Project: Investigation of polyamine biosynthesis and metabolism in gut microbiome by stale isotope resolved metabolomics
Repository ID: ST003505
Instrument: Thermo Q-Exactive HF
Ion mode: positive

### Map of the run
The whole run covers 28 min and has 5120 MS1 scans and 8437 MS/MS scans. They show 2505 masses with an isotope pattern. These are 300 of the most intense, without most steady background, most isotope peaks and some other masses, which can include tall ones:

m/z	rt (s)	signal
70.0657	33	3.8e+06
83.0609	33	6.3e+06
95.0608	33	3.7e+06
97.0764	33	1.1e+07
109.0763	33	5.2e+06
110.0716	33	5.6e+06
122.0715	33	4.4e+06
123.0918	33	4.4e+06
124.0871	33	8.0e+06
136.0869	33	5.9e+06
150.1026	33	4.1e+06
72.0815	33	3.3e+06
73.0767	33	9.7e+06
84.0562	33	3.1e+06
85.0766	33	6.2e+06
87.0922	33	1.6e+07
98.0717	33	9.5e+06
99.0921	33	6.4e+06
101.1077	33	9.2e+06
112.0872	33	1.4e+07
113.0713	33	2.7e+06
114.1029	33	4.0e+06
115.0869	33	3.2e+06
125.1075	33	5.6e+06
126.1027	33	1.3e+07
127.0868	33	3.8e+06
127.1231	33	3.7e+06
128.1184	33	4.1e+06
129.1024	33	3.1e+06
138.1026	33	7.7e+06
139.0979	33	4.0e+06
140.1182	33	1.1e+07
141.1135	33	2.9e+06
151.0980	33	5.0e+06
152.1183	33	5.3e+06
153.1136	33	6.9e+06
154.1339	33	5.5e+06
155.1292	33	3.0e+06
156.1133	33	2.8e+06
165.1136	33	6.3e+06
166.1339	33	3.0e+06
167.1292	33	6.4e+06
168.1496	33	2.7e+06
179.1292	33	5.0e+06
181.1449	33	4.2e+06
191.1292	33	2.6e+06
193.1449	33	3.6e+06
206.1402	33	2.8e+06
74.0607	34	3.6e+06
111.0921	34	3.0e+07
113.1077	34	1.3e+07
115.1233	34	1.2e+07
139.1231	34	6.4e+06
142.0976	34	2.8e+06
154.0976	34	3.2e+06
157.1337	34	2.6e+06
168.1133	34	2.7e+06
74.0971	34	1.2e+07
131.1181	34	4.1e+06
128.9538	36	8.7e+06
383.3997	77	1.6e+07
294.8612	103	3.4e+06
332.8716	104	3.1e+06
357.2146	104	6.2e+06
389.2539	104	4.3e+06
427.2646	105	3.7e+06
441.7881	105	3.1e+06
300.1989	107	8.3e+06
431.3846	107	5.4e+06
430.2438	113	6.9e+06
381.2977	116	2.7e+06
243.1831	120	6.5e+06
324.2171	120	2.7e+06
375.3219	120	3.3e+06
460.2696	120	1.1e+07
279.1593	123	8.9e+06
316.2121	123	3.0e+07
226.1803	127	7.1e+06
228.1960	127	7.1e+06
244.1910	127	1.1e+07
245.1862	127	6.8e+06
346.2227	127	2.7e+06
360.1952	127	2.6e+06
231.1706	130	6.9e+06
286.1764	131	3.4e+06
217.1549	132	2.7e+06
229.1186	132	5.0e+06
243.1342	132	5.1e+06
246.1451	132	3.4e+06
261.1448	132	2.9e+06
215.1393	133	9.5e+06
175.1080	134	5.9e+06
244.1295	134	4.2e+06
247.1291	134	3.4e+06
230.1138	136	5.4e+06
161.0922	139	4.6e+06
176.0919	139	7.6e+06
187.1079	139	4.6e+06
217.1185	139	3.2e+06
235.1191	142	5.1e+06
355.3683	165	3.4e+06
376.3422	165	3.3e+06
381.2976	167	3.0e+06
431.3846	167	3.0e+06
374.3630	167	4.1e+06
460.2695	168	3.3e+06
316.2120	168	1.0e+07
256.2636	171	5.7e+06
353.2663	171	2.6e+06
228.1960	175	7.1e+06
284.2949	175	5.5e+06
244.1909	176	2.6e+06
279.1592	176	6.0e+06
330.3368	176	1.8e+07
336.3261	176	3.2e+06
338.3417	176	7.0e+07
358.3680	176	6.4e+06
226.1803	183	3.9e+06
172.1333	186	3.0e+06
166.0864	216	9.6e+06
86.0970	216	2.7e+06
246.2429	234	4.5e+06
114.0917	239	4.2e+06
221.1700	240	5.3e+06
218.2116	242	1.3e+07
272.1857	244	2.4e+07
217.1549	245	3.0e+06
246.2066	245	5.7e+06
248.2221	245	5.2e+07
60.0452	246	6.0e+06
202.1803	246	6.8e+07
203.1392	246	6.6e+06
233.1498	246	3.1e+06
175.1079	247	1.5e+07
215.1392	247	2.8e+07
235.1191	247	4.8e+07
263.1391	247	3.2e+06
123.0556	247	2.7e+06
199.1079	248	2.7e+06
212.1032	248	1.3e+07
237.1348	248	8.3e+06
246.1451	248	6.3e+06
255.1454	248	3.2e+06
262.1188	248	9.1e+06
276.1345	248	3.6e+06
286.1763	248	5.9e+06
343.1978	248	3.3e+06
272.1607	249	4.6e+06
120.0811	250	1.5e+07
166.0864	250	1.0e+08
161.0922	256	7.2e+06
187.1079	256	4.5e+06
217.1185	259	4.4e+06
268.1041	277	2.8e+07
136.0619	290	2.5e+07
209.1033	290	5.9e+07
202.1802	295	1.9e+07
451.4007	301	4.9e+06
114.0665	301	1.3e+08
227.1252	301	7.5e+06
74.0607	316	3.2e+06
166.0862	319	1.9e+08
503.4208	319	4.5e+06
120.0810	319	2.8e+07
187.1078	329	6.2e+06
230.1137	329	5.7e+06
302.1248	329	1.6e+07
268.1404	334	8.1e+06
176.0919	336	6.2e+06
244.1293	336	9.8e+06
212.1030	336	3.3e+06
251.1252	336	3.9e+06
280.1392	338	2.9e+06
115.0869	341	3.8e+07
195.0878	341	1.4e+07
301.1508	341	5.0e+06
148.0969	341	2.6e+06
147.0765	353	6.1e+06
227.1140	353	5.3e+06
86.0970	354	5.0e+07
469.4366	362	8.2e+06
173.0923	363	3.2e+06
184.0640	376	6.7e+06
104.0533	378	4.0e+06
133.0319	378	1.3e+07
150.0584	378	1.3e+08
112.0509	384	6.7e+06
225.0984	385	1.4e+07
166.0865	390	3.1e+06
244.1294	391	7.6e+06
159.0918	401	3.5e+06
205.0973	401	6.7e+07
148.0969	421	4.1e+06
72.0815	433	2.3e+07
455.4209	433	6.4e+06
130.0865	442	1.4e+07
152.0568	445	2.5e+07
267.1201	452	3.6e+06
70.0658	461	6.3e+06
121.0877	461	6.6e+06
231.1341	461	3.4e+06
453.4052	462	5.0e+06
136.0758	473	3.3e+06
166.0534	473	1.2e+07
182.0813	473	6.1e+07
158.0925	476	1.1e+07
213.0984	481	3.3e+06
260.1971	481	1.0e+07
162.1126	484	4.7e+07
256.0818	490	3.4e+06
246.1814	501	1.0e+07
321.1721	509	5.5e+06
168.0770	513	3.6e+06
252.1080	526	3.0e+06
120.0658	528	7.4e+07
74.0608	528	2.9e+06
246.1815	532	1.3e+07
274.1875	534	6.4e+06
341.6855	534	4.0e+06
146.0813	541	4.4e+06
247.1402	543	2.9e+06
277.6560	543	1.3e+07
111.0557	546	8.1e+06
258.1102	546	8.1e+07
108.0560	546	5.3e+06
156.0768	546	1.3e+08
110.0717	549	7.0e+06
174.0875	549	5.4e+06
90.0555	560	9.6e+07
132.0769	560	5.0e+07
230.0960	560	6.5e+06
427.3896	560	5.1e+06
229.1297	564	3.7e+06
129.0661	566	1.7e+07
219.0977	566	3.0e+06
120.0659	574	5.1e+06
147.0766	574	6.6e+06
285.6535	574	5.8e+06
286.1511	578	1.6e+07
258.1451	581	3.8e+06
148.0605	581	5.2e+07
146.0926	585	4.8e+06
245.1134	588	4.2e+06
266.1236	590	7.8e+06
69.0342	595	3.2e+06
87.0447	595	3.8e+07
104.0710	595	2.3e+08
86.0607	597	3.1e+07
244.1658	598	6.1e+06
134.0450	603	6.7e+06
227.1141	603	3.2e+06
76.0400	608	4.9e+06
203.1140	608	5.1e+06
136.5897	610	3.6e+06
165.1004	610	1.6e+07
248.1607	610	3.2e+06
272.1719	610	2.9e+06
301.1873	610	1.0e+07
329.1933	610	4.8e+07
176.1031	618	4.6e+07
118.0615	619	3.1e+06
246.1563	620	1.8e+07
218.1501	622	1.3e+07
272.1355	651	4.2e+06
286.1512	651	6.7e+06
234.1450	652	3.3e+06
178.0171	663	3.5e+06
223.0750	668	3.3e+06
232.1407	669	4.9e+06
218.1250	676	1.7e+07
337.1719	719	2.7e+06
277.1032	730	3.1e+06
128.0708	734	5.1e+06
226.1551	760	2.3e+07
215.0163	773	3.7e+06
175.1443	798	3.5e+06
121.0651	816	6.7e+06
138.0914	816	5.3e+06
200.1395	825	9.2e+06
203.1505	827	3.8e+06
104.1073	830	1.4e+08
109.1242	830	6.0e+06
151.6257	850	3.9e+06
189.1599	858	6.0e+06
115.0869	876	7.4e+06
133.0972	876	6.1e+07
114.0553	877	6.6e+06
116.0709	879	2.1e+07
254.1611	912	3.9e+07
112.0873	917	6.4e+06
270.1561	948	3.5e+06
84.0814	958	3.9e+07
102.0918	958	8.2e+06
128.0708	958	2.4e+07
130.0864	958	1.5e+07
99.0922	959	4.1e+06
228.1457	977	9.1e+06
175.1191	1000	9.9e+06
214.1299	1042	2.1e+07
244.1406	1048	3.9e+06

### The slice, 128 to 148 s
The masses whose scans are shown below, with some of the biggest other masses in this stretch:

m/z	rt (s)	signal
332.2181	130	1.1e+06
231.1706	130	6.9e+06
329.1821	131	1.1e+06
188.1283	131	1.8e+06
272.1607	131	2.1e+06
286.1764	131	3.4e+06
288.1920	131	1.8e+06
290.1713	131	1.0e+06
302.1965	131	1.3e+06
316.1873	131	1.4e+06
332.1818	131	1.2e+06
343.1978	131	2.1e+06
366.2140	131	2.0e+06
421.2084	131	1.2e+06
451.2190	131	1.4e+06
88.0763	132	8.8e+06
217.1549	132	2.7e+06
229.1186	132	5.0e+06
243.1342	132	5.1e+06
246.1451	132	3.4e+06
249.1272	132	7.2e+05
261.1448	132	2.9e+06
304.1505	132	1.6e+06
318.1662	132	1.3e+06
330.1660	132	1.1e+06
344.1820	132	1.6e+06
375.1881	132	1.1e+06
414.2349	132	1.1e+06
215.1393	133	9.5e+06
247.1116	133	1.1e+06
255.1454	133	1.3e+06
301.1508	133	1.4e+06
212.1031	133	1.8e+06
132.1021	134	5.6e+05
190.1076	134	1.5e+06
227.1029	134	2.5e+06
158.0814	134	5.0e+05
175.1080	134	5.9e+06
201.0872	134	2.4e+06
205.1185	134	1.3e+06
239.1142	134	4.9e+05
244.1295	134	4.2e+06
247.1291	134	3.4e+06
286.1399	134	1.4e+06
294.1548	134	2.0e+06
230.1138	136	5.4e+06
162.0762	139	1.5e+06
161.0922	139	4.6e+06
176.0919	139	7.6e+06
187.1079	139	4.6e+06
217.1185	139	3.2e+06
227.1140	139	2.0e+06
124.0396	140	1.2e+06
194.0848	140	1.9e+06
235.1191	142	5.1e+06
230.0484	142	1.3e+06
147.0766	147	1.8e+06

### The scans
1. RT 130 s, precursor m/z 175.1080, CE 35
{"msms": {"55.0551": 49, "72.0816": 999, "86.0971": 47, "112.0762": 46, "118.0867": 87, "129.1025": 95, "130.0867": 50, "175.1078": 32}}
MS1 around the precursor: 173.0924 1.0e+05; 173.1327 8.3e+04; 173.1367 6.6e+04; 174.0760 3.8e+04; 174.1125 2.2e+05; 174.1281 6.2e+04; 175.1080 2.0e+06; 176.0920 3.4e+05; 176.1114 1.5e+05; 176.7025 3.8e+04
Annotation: Tentatively Gly-Val, CC(C)C(NC(=O)CN)C(=O)O or a related isomer (C7H14N2O3, [M+H]+). (p = 0.56). Likely class: Carboxylic acids and derivatives.
Peak assignments:
- 55.0551: C4H7+
- 72.0816: C4H10N+
- 86.0971: C5H12N+
- 112.0762: C6H10NO+
- 118.0867: C5H12NO2+
- 129.1025: C6H13N2O+
- 130.0867: C6H12NO2+
- 175.1078: C7H15N2O3+ (precursor)

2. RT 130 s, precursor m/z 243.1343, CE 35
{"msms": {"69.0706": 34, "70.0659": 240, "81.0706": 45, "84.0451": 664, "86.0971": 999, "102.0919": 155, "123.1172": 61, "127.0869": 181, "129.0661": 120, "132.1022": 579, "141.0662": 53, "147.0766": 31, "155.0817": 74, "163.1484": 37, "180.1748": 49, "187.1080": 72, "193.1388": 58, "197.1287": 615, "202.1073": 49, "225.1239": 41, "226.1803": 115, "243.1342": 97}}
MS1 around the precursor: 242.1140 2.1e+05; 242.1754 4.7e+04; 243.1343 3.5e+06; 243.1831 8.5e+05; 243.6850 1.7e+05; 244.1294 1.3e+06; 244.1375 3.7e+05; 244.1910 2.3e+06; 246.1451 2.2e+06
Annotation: Level 3: related to the [M+H]+ ion of Pyroglutamylvaline, CC(C)C(NC(=O)C1CCC(=O)N1)C(=O)O, with +CH2 (+14.0157 Da). Ion C11H19N2O4+, neutral C11H18N2O4. The scaffold is a hypothesis.
Peak assignments:
- 69.0706: C5H9+
- 70.0659: C4H8N+
- 84.0451: C4H6NO+
- 86.0971: C5H12N+
- 129.0661: C5H9N2O2+
- 132.1022: C6H14NO2+
- 197.1287: C10H17N2O2+
- 225.1239: C11H17N2O3+
- 243.1342: C11H19N2O4+ (precursor)

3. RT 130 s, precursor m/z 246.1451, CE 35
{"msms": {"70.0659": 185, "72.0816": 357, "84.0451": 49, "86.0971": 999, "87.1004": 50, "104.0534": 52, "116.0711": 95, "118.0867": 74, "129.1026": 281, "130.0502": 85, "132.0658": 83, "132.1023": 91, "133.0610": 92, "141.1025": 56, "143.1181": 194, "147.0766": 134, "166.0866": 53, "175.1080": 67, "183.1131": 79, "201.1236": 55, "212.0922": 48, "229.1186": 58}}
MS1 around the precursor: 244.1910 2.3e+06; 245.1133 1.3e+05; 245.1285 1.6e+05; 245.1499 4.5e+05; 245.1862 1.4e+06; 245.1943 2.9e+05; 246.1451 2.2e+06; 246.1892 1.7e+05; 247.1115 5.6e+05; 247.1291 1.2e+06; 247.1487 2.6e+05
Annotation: Ion C10H20N3O4+, likely [M+H]+ of C10H19N3O4; structure open. (p = 0.98).
Peak assignments:
- 70.0659: C4H8N+
- 72.0816: C4H10N+
- 84.0451: C4H6NO+
- 86.0971: C5H12N+
- 116.0711: C5H10NO2+
- 118.0867: C5H12NO2+
- 129.1026: C6H13N2O+
- 130.0502: C5H8NO3+
- 132.0658: C5H10NO3+
- 132.1023: C6H14NO2+
- 133.0610: C4H9N2O3+
- 141.1025: C7H13N2O+
- 143.1181: C7H15N2O+
- 147.0766: C5H11N2O3+
- 166.0866: C9H12NO2+
- 175.1080: C7H15N2O3+
- 183.1131: C9H15N2O2+
- 201.1236: C9H17N2O3+
- 229.1186: C10H17N2O4+

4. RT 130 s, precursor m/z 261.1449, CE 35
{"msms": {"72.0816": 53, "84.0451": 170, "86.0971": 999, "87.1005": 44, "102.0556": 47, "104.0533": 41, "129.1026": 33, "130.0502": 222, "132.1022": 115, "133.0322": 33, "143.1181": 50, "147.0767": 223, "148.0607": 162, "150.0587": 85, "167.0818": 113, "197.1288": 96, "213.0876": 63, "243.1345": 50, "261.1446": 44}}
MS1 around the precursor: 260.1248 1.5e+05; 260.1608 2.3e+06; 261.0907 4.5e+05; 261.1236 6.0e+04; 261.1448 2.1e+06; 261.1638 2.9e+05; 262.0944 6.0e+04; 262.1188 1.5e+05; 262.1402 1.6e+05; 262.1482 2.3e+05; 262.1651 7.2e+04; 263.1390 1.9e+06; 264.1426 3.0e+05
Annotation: [M+H]+ of C11H20N2O5. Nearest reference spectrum Leu-Glu, CC(C)CC(N)C(=O)NC(CCC(=O)O)C(=O)O; the fit is partial, so an isomer is as likely.
Peak assignments:
- 72.0816: C4H10N+
- 84.0451: C4H6NO+
- 86.0971: C5H12N+
- 102.0556: C4H8NO2+
- 129.1026: C6H13N2O+
- 130.0502: C5H8NO3+
- 143.1181: C7H15N2O+
- 147.0767: C5H11N2O3+
- 148.0607: C5H10NO4+
- 243.1345: C11H19N2O4+
- 261.1446: C11H21N2O5+ (precursor)

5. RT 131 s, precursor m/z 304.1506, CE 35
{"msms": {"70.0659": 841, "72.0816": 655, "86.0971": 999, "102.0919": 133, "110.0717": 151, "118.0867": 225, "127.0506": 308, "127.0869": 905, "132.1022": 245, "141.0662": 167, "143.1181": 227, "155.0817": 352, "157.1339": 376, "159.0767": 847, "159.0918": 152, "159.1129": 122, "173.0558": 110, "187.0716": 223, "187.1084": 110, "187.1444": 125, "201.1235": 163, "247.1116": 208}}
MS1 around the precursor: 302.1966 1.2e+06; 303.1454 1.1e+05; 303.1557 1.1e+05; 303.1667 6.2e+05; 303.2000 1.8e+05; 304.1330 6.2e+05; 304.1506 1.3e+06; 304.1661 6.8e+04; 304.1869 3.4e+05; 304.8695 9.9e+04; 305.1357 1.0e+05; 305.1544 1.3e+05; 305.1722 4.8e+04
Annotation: Ion C12H22N3O6+, likely [M+H]+ of C12H21N3O6; structure open. (p = 0.99).
Peak assignments:
- 70.0659: C4H8N+
- 72.0816: C4H10N+
- 86.0971: C5H12N+
- 102.0919: C5H12NO+
- 110.0717: C5H8N3+
- 118.0867: C5H12NO2+
- 127.0506: C5H7N2O2+
- 127.0869: C6H11N2O+
- 132.1022: C6H14NO2+
- 141.0662: C6H9N2O2+
- 143.1181: C7H15N2O+
- 155.0817: C7H11N2O2+
- 157.1339: C8H17N2O+
- 159.0767: C6H11N2O3+
- 159.0918: C10H11N2+
- 159.1129: C7H15N2O2+
- 173.0558: C6H9N2O4+
- 187.0716: C7H11N2O4+
- 187.1084: C8H15N2O3+
- 187.1444: C9H19N2O2+
- 201.1235: C9H17N2O3+

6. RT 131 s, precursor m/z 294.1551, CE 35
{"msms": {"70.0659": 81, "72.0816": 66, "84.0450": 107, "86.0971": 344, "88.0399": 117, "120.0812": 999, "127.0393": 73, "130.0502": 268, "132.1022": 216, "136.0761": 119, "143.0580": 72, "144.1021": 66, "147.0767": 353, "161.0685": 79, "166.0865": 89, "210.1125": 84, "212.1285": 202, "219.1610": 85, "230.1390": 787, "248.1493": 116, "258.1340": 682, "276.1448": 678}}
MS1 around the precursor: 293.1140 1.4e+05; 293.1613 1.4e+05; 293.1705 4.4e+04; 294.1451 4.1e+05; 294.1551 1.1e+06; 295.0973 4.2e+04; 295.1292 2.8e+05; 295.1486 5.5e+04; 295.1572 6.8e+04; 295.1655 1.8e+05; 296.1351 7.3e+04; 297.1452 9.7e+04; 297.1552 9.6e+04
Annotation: Ion C12H24NO7+, likely [M+H]+ of C12H23NO7; structure open. (p = 0.92). Likely class: Carboxylic acids and derivatives.
Peak assignments:
- 70.0659: C4H8N+
- 72.0816: C4H10N+
- 84.0450: C4H6NO+
- 86.0971: C5H12N+
- 88.0399: C3H6NO2+
- 120.0812: C8H10N+
- 127.0393: C6H7O3+
- 130.0502: C5H8NO3+
- 132.1022: C6H14NO2+
- 136.0761: C8H10NO+
- 144.1021: C7H14NO2+
- 166.0865: C9H12NO2+
- 210.1125: C11H16NO3+
- 212.1285: C11H18NO3+
- 230.1390: C11H20NO4+
- 248.1493: C11H22NO5+
- 258.1340: C12H20NO5+
- 276.1448: C12H22NO6+

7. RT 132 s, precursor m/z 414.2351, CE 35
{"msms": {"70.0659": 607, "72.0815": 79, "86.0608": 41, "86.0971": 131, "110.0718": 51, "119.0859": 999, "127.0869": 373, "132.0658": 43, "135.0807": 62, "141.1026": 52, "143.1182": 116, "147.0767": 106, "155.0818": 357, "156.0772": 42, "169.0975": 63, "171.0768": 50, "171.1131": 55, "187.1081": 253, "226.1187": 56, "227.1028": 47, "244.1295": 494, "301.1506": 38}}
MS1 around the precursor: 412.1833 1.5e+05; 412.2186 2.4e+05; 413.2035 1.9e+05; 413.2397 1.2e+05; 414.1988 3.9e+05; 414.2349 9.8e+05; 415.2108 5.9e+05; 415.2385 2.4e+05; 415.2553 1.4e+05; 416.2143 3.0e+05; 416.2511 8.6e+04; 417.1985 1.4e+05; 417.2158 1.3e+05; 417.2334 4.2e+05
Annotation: Ion C18H32N5O6+, likely [M+H]+ of C18H31N5O6; structure open. (p = 0.98).
Peak assignments:
- 70.0659: C4H8N+
- 72.0815: C4H10N+
- 86.0608: C4H8NO+
- 86.0971: C5H12N+
- 110.0718: C5H8N3+
- 119.0859: C9H11+
- 127.0869: C6H11N2O+
- 132.0658: C5H10NO3+
- 135.0807: C9H11O+
- 141.1026: C7H13N2O+
- 143.1182: C7H15N2O+
- 147.0767: C5H11N2O3+
- 155.0818: C7H11N2O2+
- 156.0772: C6H10N3O2+
- 169.0975: C8H13N2O2+
- 171.0768: C7H11N2O3+
- 171.1131: C8H15N2O2+
- 187.1081: C8H15N2O3+
- 226.1187: C10H16N3O3+
- 227.1028: C10H15N2O4+
- 244.1295: C10H18N3O4+

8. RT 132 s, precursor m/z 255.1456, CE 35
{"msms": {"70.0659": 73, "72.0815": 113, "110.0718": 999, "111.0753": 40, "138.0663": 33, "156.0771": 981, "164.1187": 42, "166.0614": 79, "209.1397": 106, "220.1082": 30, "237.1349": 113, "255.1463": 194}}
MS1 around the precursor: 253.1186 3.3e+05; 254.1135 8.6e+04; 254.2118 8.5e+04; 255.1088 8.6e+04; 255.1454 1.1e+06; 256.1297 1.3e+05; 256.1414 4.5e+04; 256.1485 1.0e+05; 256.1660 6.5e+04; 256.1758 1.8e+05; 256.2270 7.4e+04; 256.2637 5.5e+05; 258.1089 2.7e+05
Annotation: Tentatively valylhistidine, CC(C)C(N)C(=O)NC(Cc1cnc[nH]1)C(=O)O or a related isomer (C11H18N4O3, [M+H]+). (p = 0.52). Likely class: Carboxylic acids and derivatives.
Ranked candidates for C11H18N4O3 [M+H]+:
- 41% valylhistidine, CC(C)C(N)C(=O)NC(Cc1cnc[nH]1)C(=O)O
- 59% none of these
Peak assignments:
- 70.0659: C4H8N+
- 72.0815: C4H10N+
- 110.0718: C5H8N3+
- 156.0771: C6H10N3O2+
- 164.1187: C9H14N3+
- 166.0614: C7H8N3O2+
- 209.1397: C10H17N4O+
- 237.1349: C11H17N4O2+
- 255.1463: C11H19N4O3+ (precursor)

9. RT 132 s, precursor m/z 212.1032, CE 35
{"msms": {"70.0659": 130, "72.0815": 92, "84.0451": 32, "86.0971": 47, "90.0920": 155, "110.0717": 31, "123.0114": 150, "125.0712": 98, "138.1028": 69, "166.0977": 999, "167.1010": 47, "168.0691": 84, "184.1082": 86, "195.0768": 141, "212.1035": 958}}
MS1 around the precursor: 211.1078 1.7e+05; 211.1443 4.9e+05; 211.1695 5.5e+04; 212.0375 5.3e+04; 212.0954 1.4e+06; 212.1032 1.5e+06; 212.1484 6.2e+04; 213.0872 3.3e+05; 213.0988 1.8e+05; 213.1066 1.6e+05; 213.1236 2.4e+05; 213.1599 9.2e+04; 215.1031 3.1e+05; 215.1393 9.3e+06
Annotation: Losses from the precursor: CH2O2 to 166.0977. Formula candidates: C9H14N3O3+, score 0.97. The first would be C9H13N3O3 as [M+H]+. If C9H14N3O3+: fragment formulas: 195.0768 C9H11N2O3+, 184.1082 C8H14N3O2+, 166.0977 C8H12N3O+, 138.1028 C7H12N3+, 125.0712 C6H9N2O+, 86.0971 C5H12N+, 72.0815 C4H10N+, 70.0659 C4H8N+. The spectrum may be mixed.

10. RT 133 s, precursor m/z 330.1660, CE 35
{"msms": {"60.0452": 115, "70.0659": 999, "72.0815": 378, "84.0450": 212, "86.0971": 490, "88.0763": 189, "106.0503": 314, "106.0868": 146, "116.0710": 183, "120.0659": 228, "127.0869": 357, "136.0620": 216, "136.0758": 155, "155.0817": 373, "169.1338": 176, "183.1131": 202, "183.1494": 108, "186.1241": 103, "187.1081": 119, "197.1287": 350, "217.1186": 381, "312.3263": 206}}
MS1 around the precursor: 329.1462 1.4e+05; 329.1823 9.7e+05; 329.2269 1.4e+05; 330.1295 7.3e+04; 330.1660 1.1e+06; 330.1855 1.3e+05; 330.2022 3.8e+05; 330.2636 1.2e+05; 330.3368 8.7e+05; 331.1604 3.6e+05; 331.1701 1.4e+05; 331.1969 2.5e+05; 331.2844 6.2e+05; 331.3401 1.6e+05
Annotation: Tentative composition C14H24N3O6+. (p = 0.73) The spectrum may be mixed.
Peak assignments:
- 60.0452: C2H6NO+
- 70.0659: C4H8N+
- 72.0815: C4H10N+
- 84.0450: C4H6NO+
- 86.0971: C5H12N+
- 88.0763: C4H10NO+
- 106.0503: C3H8NO3+
- 106.0868: C4H12NO2+
- 116.0710: C5H10NO2+
- 120.0659: C4H10NO3+
- 127.0869: C6H11N2O+
- 136.0620: C4H10NO4+
- 136.0758: C8H10NO+
- 155.0817: C7H11N2O2+
- 169.1338: C9H17N2O+
- 183.1131: C9H15N2O2+
- 183.1494: C10H19N2O+
- 186.1241: C8H16N3O2+
- 187.1081: C8H15N2O3+
- 197.1287: C10H17N2O2+
- 217.1186: C9H17N2O4+

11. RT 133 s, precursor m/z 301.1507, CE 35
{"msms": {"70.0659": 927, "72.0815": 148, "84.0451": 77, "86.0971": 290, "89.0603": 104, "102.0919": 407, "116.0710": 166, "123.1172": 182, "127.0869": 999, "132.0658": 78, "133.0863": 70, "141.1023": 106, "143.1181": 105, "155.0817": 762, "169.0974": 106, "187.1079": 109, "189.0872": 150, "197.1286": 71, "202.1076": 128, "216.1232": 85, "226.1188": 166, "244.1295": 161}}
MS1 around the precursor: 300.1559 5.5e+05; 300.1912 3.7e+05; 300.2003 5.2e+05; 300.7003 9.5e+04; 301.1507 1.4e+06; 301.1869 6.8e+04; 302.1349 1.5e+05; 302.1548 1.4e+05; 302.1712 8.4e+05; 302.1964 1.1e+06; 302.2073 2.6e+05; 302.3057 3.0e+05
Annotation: Ion C12H21N4O5+, likely [M+H]+ of C12H20N4O5; structure open. (p = 0.99).
Peak assignments:
- 70.0659: C4H8N+
- 72.0815: C4H10N+
- 84.0451: C4H6NO+
- 86.0971: C5H12N+
- 89.0603: C4H9O2+
- 102.0919: C5H12NO+
- 116.0710: C5H10NO2+
- 123.1172: C9H15+
- 127.0869: C6H11N2O+
- 132.0658: C5H10NO3+
- 133.0863: C6H13O3+
- 141.1023: C7H13N2O+
- 143.1181: C7H15N2O+
- 155.0817: C7H11N2O2+
- 169.0974: C8H13N2O2+
- 187.1079: C8H15N2O3+
- 189.0872: C7H13N2O4+
- 197.1286: C10H17N2O2+
- 202.1076: C9H16NO4+
- 216.1232: C10H18NO4+
- 226.1188: C10H16N3O3+
- 244.1295: C10H18N3O4+

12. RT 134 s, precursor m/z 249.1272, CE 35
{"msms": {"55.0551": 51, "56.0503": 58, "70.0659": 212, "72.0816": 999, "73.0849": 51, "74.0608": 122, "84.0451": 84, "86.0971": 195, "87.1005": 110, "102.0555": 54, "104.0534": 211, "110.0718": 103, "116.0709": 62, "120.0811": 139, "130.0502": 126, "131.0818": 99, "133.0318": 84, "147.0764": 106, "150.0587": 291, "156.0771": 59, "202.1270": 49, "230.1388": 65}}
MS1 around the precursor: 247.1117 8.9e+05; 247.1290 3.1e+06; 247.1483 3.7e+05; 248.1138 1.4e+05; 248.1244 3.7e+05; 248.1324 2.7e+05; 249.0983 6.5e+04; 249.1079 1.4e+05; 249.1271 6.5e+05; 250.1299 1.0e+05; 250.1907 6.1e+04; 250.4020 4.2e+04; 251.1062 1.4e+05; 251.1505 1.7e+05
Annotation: Formula C10H20N2O3S ([M+H]+), rings plus double bonds: 2. No structure assigned.
Peak assignments:
- 55.0551: C4H7+
- 56.0503: C3H6N+
- 70.0659: C4H8N+
- 72.0816: C4H10N+
- 74.0608: C3H8NO+
- 84.0451: C4H6NO+
- 86.0971: C5H12N+
- 102.0555: C4H8NO2+
- 104.0534: C4H10NS+
- 116.0709: C5H10NO2+
- 120.0811: C8H10N+
- 130.0502: C5H8NO3+
- 131.0818: C5H11N2O2+
- 133.0318: C5H9O2S+
- 147.0764: C5H11N2O3+
- 150.0587: C5H12NO2S+

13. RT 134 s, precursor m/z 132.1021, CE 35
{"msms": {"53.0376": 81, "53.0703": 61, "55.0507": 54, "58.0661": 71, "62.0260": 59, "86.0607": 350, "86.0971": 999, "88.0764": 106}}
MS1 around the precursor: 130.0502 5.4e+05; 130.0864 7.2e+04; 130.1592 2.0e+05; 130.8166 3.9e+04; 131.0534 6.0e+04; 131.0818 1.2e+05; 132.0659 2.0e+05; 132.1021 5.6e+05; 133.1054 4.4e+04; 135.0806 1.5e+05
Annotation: Ion formula C6H14NO2+; adduct and structure open. Possibly formed in the source. (p = 1.00).
Peak assignments:
- 58.0661: C3H8N+
- 86.0607: C4H8NO+
- 86.0971: C5H12N+
- 88.0764: C4H10NO+

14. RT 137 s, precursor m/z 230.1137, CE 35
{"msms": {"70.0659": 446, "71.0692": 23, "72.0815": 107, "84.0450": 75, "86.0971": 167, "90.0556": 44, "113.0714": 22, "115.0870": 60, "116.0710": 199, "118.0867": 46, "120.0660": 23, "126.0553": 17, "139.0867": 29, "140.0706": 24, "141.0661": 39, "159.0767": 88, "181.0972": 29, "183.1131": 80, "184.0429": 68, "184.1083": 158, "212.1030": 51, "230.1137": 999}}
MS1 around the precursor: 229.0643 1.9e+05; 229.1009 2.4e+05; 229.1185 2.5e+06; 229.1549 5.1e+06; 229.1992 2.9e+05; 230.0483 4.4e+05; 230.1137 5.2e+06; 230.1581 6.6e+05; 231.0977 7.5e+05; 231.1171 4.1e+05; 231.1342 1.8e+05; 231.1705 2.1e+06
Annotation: Ion C9H16N3O4+, likely [M+H]+ of C9H15N3O4; structure open. (p = 0.93).
Peak assignments:
- 70.0659: C4H8N+
- 72.0815: C4H10N+
- 84.0450: C4H6NO+
- 86.0971: C5H12N+
- 90.0556: C3H8NO2+
- 113.0714: C5H9N2O+
- 115.0870: C5H11N2O+
- 116.0710: C5H10NO2+
- 118.0867: C5H12NO2+
- 120.0660: C4H10NO3+
- 139.0867: C7H11N2O+
- 140.0706: C7H10NO2+
- 141.0661: C6H9N2O2+
- 159.0767: C6H11N2O3+
- 184.1083: C8H14N3O2+
- 212.1030: C9H14N3O3+
- 230.1137: C9H16N3O4+ (precursor)

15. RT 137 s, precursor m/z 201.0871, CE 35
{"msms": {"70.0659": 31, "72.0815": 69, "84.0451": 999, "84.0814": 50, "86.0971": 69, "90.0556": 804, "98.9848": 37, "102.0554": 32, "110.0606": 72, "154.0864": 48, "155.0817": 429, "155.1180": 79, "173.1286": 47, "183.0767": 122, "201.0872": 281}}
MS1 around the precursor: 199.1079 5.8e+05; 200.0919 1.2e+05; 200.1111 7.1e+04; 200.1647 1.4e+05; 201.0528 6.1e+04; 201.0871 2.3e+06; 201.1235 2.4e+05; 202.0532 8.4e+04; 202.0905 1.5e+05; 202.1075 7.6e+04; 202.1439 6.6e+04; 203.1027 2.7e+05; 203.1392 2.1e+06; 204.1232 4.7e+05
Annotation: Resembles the [M+H]+ spectrum of Pyroglutamylvaline (CC(C)C(NC(=O)C1CCC(=O)N1)C(=O)O, m/z 229.1183); the precursor differs by -C2H4. Formula C8H12N2O4, [M+H]+. The scaffold is a hypothesis.
Peak assignments:
- 70.0659: C4H8N+
- 72.0815: C4H10N+
- 84.0451: C4H6NO+
- 86.0971: C5H12N+
- 90.0556: C3H8NO2+
- 110.0606: C6H8NO+
- 155.0817: C7H11N2O2+
- 183.0767: C8H11N2O3+
- 201.0872: C8H13N2O4+ (precursor)

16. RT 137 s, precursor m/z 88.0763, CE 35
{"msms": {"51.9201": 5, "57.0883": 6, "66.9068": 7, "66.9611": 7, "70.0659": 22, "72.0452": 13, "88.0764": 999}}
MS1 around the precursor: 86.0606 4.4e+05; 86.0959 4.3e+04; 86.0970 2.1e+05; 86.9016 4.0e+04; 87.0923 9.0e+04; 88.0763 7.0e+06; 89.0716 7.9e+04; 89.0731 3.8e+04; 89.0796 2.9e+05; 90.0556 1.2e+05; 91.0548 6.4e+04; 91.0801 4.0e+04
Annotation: Losses from the precursor: H2O to 70.0659. Low-mass fragments fit 72.0452 C3H6NO+, 70.0659 C4H8N+. Often a marker: 70.0659 (proline immonium); isomers are possible.

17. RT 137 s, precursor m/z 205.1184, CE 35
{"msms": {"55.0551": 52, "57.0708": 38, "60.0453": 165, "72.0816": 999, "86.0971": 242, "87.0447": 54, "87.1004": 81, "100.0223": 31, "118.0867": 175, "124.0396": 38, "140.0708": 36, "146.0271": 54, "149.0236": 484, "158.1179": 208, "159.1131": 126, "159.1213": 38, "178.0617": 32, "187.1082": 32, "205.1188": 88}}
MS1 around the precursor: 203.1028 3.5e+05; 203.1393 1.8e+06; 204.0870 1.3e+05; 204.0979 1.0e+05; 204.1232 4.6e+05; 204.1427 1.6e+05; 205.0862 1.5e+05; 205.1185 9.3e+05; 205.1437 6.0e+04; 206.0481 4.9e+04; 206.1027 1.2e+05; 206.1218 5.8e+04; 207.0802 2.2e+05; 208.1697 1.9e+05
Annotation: Ion C8H17N2O4+, likely [M+H]+ of C8H16N2O4; structure open. (p = 0.98).
Peak assignments:
- 55.0551: C4H7+
- 60.0453: C2H6NO+
- 72.0816: C4H10N+
- 86.0971: C5H12N+
- 87.0447: C4H7O2+
- 118.0867: C5H12NO2+
- 159.1131: C7H15N2O2+
- 205.1188: C8H17N2O4+ (precursor)

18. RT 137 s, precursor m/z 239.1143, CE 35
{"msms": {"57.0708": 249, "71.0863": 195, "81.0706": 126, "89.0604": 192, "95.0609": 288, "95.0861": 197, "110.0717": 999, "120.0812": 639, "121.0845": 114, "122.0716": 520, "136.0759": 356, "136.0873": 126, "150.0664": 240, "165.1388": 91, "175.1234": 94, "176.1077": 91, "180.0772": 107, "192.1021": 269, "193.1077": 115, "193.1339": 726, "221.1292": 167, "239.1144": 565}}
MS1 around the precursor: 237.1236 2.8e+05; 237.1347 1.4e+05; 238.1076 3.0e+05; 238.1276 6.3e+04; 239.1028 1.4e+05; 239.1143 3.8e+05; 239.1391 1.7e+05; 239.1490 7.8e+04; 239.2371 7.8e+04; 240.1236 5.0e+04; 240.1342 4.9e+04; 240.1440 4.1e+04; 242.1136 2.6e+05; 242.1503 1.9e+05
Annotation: Tentative composition C10H15N4O3+. (p = 0.77) The spectrum may be mixed.
Peak assignments:
- 57.0708: C4H9+
- 71.0863: C5H11+
- 81.0706: C6H9+
- 89.0604: C4H9O2+
- 95.0609: C5H7N2+
- 95.0861: C7H11+
- 110.0717: C5H8N3+
- 120.0812: C8H10N+
- 122.0716: C6H8N3+
- 136.0759: C8H10NO+
- 136.0873: C7H10N3+
- 150.0664: C7H8N3O+
- 180.0772: C8H10N3O2+
- 192.1021: C9H12N4O+•
- 239.1144: C10H15N4O3+ (precursor)

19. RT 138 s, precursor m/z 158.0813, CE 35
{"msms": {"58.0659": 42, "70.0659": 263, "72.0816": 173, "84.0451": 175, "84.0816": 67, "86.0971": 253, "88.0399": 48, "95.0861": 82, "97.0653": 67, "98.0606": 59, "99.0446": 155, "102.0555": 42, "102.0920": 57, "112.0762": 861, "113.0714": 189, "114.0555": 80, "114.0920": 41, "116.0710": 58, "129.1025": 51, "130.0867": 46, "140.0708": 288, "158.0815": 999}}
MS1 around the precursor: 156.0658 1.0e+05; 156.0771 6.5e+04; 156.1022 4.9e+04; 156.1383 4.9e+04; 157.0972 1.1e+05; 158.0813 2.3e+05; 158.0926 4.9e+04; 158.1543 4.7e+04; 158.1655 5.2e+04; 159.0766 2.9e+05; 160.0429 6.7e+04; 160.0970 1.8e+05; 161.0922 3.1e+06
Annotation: Elutes with scan 1, and the two masses fit one molecule, C7H14N2O3, as [M+H]+ there and [M+H-NH3]+ here. The ion is then C7H12NO3+.
Peak assignments:
- 58.0659: C3H8N+
- 70.0659: C4H8N+
- 72.0816: C4H10N+
- 84.0451: C4H6NO+
- 84.0816: C5H10N+
- 86.0971: C5H12N+
- 88.0399: C3H6NO2+
- 97.0653: C6H9O+
- 98.0606: C5H8NO+
- 99.0446: C5H7O2+
- 102.0555: C4H8NO2+
- 102.0920: C5H12NO+
- 112.0762: C6H10NO+
- 114.0555: C5H8NO2+
- 114.0920: C6H12NO+
- 116.0710: C5H10NO2+
- 130.0867: C6H12NO2+
- 140.0708: C7H10NO2+
- 158.0815: C7H12NO3+ (precursor)

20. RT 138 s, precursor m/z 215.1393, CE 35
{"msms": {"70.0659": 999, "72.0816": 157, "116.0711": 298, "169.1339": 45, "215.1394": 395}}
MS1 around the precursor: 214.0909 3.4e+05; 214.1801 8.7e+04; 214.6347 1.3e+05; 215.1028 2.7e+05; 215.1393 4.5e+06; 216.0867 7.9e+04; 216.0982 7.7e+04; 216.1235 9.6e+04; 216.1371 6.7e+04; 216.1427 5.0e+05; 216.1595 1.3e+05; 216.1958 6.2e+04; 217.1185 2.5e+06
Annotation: Putatively H-Pro-Val-OH (C10H18N2O3, [M+H]+): CC(C)C(NC(=O)C1CCCN1)C(=O)O.
Peak assignments:
- 70.0659: C4H8N+ pyrrolinium (proline/pyrrolidine immonium)
- 72.0816: C4H10N+ valine immonium
- 116.0711: C5H10NO2+
- 169.1339: C9H17N2O+
- 215.1394: C10H19N2O3+ (precursor)

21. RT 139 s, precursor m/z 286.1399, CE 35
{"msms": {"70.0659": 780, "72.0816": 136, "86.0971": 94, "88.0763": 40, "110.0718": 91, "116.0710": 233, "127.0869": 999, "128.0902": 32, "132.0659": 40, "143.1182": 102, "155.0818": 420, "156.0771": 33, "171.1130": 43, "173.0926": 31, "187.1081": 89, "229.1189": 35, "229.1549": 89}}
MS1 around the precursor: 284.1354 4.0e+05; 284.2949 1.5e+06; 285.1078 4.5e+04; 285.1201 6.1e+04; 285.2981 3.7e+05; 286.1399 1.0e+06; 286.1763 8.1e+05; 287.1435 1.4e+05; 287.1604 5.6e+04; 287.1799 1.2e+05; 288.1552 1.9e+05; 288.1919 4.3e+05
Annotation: Comes out with scan 5, and the two masses fit one molecule, C12H21N3O6, as [M+H]+ there and [M+H-H2O]+ here. From this scan alone: Tentatively Glycyl-prolyl-hydroxyproline, NCC(=O)N1CCCC1C(=O)N1CC(O)CC1C(=O)O or a related isomer (C12H19N3O5, [M+H]+). (p = 0.52).
Ranked candidates for C12H19N3O5 [M+H]+:
- 44% Glycyl-prolyl-hydroxyproline, NCC(=O)N1CCCC1C(=O)N1CC(O)CC1C(=O)O
- 3% Gly-Pro-Hyp, NCC(=O)N1CCCC1C(=O)N1CCC(O)C1C(=O)O
- 53% none of these
Peak assignments:
- 70.0659: C4H8N+
- 72.0816: C4H10N+
- 86.0971: C5H12N+
- 88.0763: C4H10NO+
- 110.0718: C5H8N3+
- 116.0710: C5H10NO2+
- 127.0869: C6H11N2O+
- 143.1182: C7H15N2O+
- 155.0818: C7H11N2O2+
- 171.1130: C8H15N2O2+
- 187.1081: C8H15N2O3+

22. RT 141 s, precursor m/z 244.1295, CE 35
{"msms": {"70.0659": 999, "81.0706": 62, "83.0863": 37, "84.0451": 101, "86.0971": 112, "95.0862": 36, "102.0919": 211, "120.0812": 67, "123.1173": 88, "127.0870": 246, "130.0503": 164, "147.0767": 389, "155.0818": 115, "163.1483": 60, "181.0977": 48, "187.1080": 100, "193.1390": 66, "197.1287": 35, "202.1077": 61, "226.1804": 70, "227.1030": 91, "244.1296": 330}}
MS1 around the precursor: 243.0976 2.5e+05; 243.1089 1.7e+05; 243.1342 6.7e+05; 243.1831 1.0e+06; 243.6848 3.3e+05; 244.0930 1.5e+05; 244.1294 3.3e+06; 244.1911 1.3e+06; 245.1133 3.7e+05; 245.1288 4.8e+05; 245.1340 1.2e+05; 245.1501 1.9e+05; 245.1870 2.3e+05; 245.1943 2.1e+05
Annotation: Ion formula C10H18N3O4+; adduct and structure open. (p = 1.00).
Peak assignments:
- 70.0659: C4H8N+
- 81.0706: C6H9+
- 84.0451: C4H6NO+
- 86.0971: C5H12N+
- 102.0919: C5H12NO+
- 120.0812: C8H10N+
- 123.1173: C9H15+
- 127.0870: C6H11N2O+
- 130.0503: C5H8NO3+
- 147.0767: C5H11N2O3+
- 155.0818: C7H11N2O2+
- 181.0977: C9H13N2O2+
- 187.1080: C8H15N2O3+
- 202.1077: C9H16NO4+
- 227.1030: C10H15N2O4+
- 244.1296: C10H18N3O4+ (precursor)

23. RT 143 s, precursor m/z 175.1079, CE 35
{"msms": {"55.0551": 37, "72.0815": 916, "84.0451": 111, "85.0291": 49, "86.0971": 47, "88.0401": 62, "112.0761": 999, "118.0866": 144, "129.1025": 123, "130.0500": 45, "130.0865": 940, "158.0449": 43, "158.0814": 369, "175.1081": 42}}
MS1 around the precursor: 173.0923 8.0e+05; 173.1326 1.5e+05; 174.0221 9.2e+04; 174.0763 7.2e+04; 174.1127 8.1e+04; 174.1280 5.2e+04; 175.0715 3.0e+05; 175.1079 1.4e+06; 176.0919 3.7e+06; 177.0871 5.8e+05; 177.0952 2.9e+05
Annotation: Tentative composition C7H15N2O3+. Another ion of the same compound would help confirm this. (p = 0.72).
Peak assignments:
- 72.0815: C4H10N+
- 84.0451: C4H6NO+
- 85.0291: C4H5O2+
- 86.0971: C5H12N+
- 88.0401: C3H6NO2+
- 112.0761: C6H10NO+
- 118.0866: C5H12NO2+
- 129.1025: C6H13N2O+
- 130.0500: C5H8NO3+
- 130.0865: C6H12NO2+
- 158.0814: C7H12NO3+
- 175.1081: C7H15N2O3+ (precursor)

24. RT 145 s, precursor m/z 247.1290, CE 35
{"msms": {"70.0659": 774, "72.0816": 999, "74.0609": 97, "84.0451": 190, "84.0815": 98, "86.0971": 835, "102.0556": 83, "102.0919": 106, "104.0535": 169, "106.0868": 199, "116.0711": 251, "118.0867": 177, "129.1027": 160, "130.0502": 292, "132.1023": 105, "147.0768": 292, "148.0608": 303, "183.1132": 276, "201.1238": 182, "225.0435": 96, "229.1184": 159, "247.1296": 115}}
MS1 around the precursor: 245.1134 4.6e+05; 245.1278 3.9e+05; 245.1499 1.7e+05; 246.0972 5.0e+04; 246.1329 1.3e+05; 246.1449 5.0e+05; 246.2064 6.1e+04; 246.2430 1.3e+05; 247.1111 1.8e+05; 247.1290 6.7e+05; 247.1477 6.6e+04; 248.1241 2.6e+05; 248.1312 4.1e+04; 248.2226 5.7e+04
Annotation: Ion C10H19N2O5+, likely [M+H]+ of C10H18N2O5; structure open. (p = 0.91). Likely class: Carboxylic acids and derivatives.
Ranked candidates for C10H18N2O5 [M+H]+:
- 13% Ile-Asp, CCC(C)C(N)C(=O)NC(CC(=O)O)C(=O)O
- 11% Leu-Asp, CC(C)CC(N)C(=O)NC(CC(=O)O)C(=O)O
- 7% Asp-Ile, CCC(C)C(NC(=O)C(N)CC(=O)O)C(=O)O
- 69% none of these
Peak assignments:
- 70.0659: C4H8N+
- 72.0816: C4H10N+
- 74.0609: C3H8NO+
- 84.0451: C4H6NO+
- 84.0815: C5H10N+
- 86.0971: C5H12N+
- 102.0556: C4H8NO2+
- 102.0919: C5H12NO+
- 106.0868: C4H12NO2+
- 116.0711: C5H10NO2+
- 118.0867: C5H12NO2+
- 129.1027: C6H13N2O+
- 130.0502: C5H8NO3+
- 132.1023: C6H14NO2+
- 147.0768: C5H11N2O3+
- 148.0608: C5H10NO4+
- 183.1132: C9H15N2O2+
- 201.1238: C9H17N2O3+
- 229.1184: C10H17N2O4+
- 247.1296: C10H19N2O5+ (precursor)

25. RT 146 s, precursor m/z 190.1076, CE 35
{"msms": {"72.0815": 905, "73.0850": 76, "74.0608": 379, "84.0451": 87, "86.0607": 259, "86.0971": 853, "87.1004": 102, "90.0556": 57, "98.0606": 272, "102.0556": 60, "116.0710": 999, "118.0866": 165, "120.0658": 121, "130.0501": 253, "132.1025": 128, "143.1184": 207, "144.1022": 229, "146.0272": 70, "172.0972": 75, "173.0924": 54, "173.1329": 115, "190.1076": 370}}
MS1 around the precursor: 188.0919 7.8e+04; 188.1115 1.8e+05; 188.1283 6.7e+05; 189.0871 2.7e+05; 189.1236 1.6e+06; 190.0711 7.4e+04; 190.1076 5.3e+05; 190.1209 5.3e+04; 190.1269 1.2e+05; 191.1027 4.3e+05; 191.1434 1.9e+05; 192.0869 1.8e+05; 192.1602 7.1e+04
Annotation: Ion formula C8H16NO4+; adduct and structure open. (p = 1.00).
Peak assignments:
- 72.0815: C4H10N+
- 74.0608: C3H8NO+
- 84.0451: C4H6NO+
- 86.0607: C4H8NO+
- 86.0971: C5H12N+
- 90.0556: C3H8NO2+
- 98.0606: C5H8NO+
- 102.0556: C4H8NO2+
- 116.0710: C5H10NO2+
- 118.0866: C5H12NO2+
- 120.0658: C4H10NO3+
- 130.0501: C5H8NO3+
- 132.1025: C6H14NO2+
- 144.1022: C7H14NO2+
- 172.0972: C8H14NO3+
- 190.1076: C8H16NO4+ (precursor)

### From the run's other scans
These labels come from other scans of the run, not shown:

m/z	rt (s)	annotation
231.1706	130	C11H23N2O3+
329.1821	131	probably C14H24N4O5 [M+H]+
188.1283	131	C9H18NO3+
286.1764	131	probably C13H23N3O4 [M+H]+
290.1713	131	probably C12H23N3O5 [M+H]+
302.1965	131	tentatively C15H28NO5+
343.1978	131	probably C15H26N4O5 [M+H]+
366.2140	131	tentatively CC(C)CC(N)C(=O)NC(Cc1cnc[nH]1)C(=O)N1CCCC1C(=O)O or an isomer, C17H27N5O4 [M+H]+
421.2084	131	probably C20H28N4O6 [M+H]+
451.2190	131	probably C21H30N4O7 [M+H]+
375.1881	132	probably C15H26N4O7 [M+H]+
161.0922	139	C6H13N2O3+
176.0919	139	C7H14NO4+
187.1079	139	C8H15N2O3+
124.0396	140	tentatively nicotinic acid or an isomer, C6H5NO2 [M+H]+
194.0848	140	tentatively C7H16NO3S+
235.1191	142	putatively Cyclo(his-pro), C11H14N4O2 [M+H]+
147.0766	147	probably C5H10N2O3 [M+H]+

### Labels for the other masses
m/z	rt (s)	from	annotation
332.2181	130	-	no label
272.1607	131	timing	probably [M+H-H2O]+ of the molecule that gives 290.1713 (C12H23N3O5)
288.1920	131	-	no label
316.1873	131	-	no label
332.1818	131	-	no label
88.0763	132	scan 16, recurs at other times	no label (perhaps background, or a peak's tail)
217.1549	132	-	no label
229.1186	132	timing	probably [M+H-H2O]+ of the molecule that gives 247.1291 (C10H18N2O5)
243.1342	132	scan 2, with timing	probably [M+H-H2O]+ of the molecule that gives 261.1448 (tentatively Leu-Glu or an isomer)
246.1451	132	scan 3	probably C10H19N3O4 [M+H]+
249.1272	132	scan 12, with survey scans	probably an isotope peak of 247.1291, and not the ion that its scan alone suggests
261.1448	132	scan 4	tentatively Leu-Glu or an isomer, C11H20N2O5 [M+H]+
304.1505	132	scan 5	probably C12H21N3O6 [M+H]+
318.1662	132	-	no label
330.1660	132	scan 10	tentatively C14H24N3O6+ (the spectrum may be mixed)
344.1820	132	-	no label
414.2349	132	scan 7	probably C18H31N5O6 [M+H]+
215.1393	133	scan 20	putatively H-Pro-Val-OH, C10H18N2O3 [M+H]+
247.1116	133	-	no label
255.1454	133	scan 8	tentatively valylhistidine or an isomer, C11H18N4O3 [M+H]+
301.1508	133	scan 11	probably C12H20N4O5 [M+H]+
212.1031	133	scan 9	no label
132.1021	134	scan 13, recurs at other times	C6H14NO2+ (perhaps background, or a peak's tail)
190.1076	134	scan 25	C8H16NO4+
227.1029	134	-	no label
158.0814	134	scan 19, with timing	probably [M+H-NH3]+ of the molecule that gives 175.1080 (tentatively Gly-Val or an isomer)
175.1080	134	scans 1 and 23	tentatively Gly-Val or an isomer, C7H14N2O3 [M+H]+
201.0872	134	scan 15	probably C8H12N2O4 [M+H]+
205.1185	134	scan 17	probably C8H16N2O4 [M+H]+
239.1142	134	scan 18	tentatively C10H15N4O3+ (the spectrum may be mixed)
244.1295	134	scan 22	C10H18N3O4+
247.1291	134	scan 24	probably C10H18N2O5 [M+H]+
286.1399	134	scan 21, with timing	tentatively Glycyl-prolyl-hydroxyproline or an isomer, C12H19N3O5 [M+H]+, though it may just be [M+H-H2O]+ of the molecule that gives 304.1505 (C12H21N3O6)
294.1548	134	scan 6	probably C12H23NO7 [M+H]+
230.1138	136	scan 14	probably C9H15N3O4 [M+H]+
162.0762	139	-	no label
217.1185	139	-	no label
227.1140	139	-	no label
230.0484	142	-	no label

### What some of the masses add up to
- At 131 s, 2 masses probably come from one molecule, C12H23N3O5: 290.1713 [M+H]+ and 272.1607 [M+H-H2O]+.
- At 132 s, 2 masses probably come from one molecule, tentatively Leu-Glu or an isomer (C11H20N2O5): 261.1448 [M+H]+ and 243.1342 [M+H-H2O]+.
- At 134 s, 2 masses probably come from one molecule, tentatively Gly-Val or an isomer (C7H14N2O3): 175.1080 [M+H]+ and 158.0814 [M+H-NH3]+.
- At 134 s, 2 masses probably come from one molecule, C10H18N2O5: 247.1291 [M+H]+ and 229.1186 [M+H-H2O]+.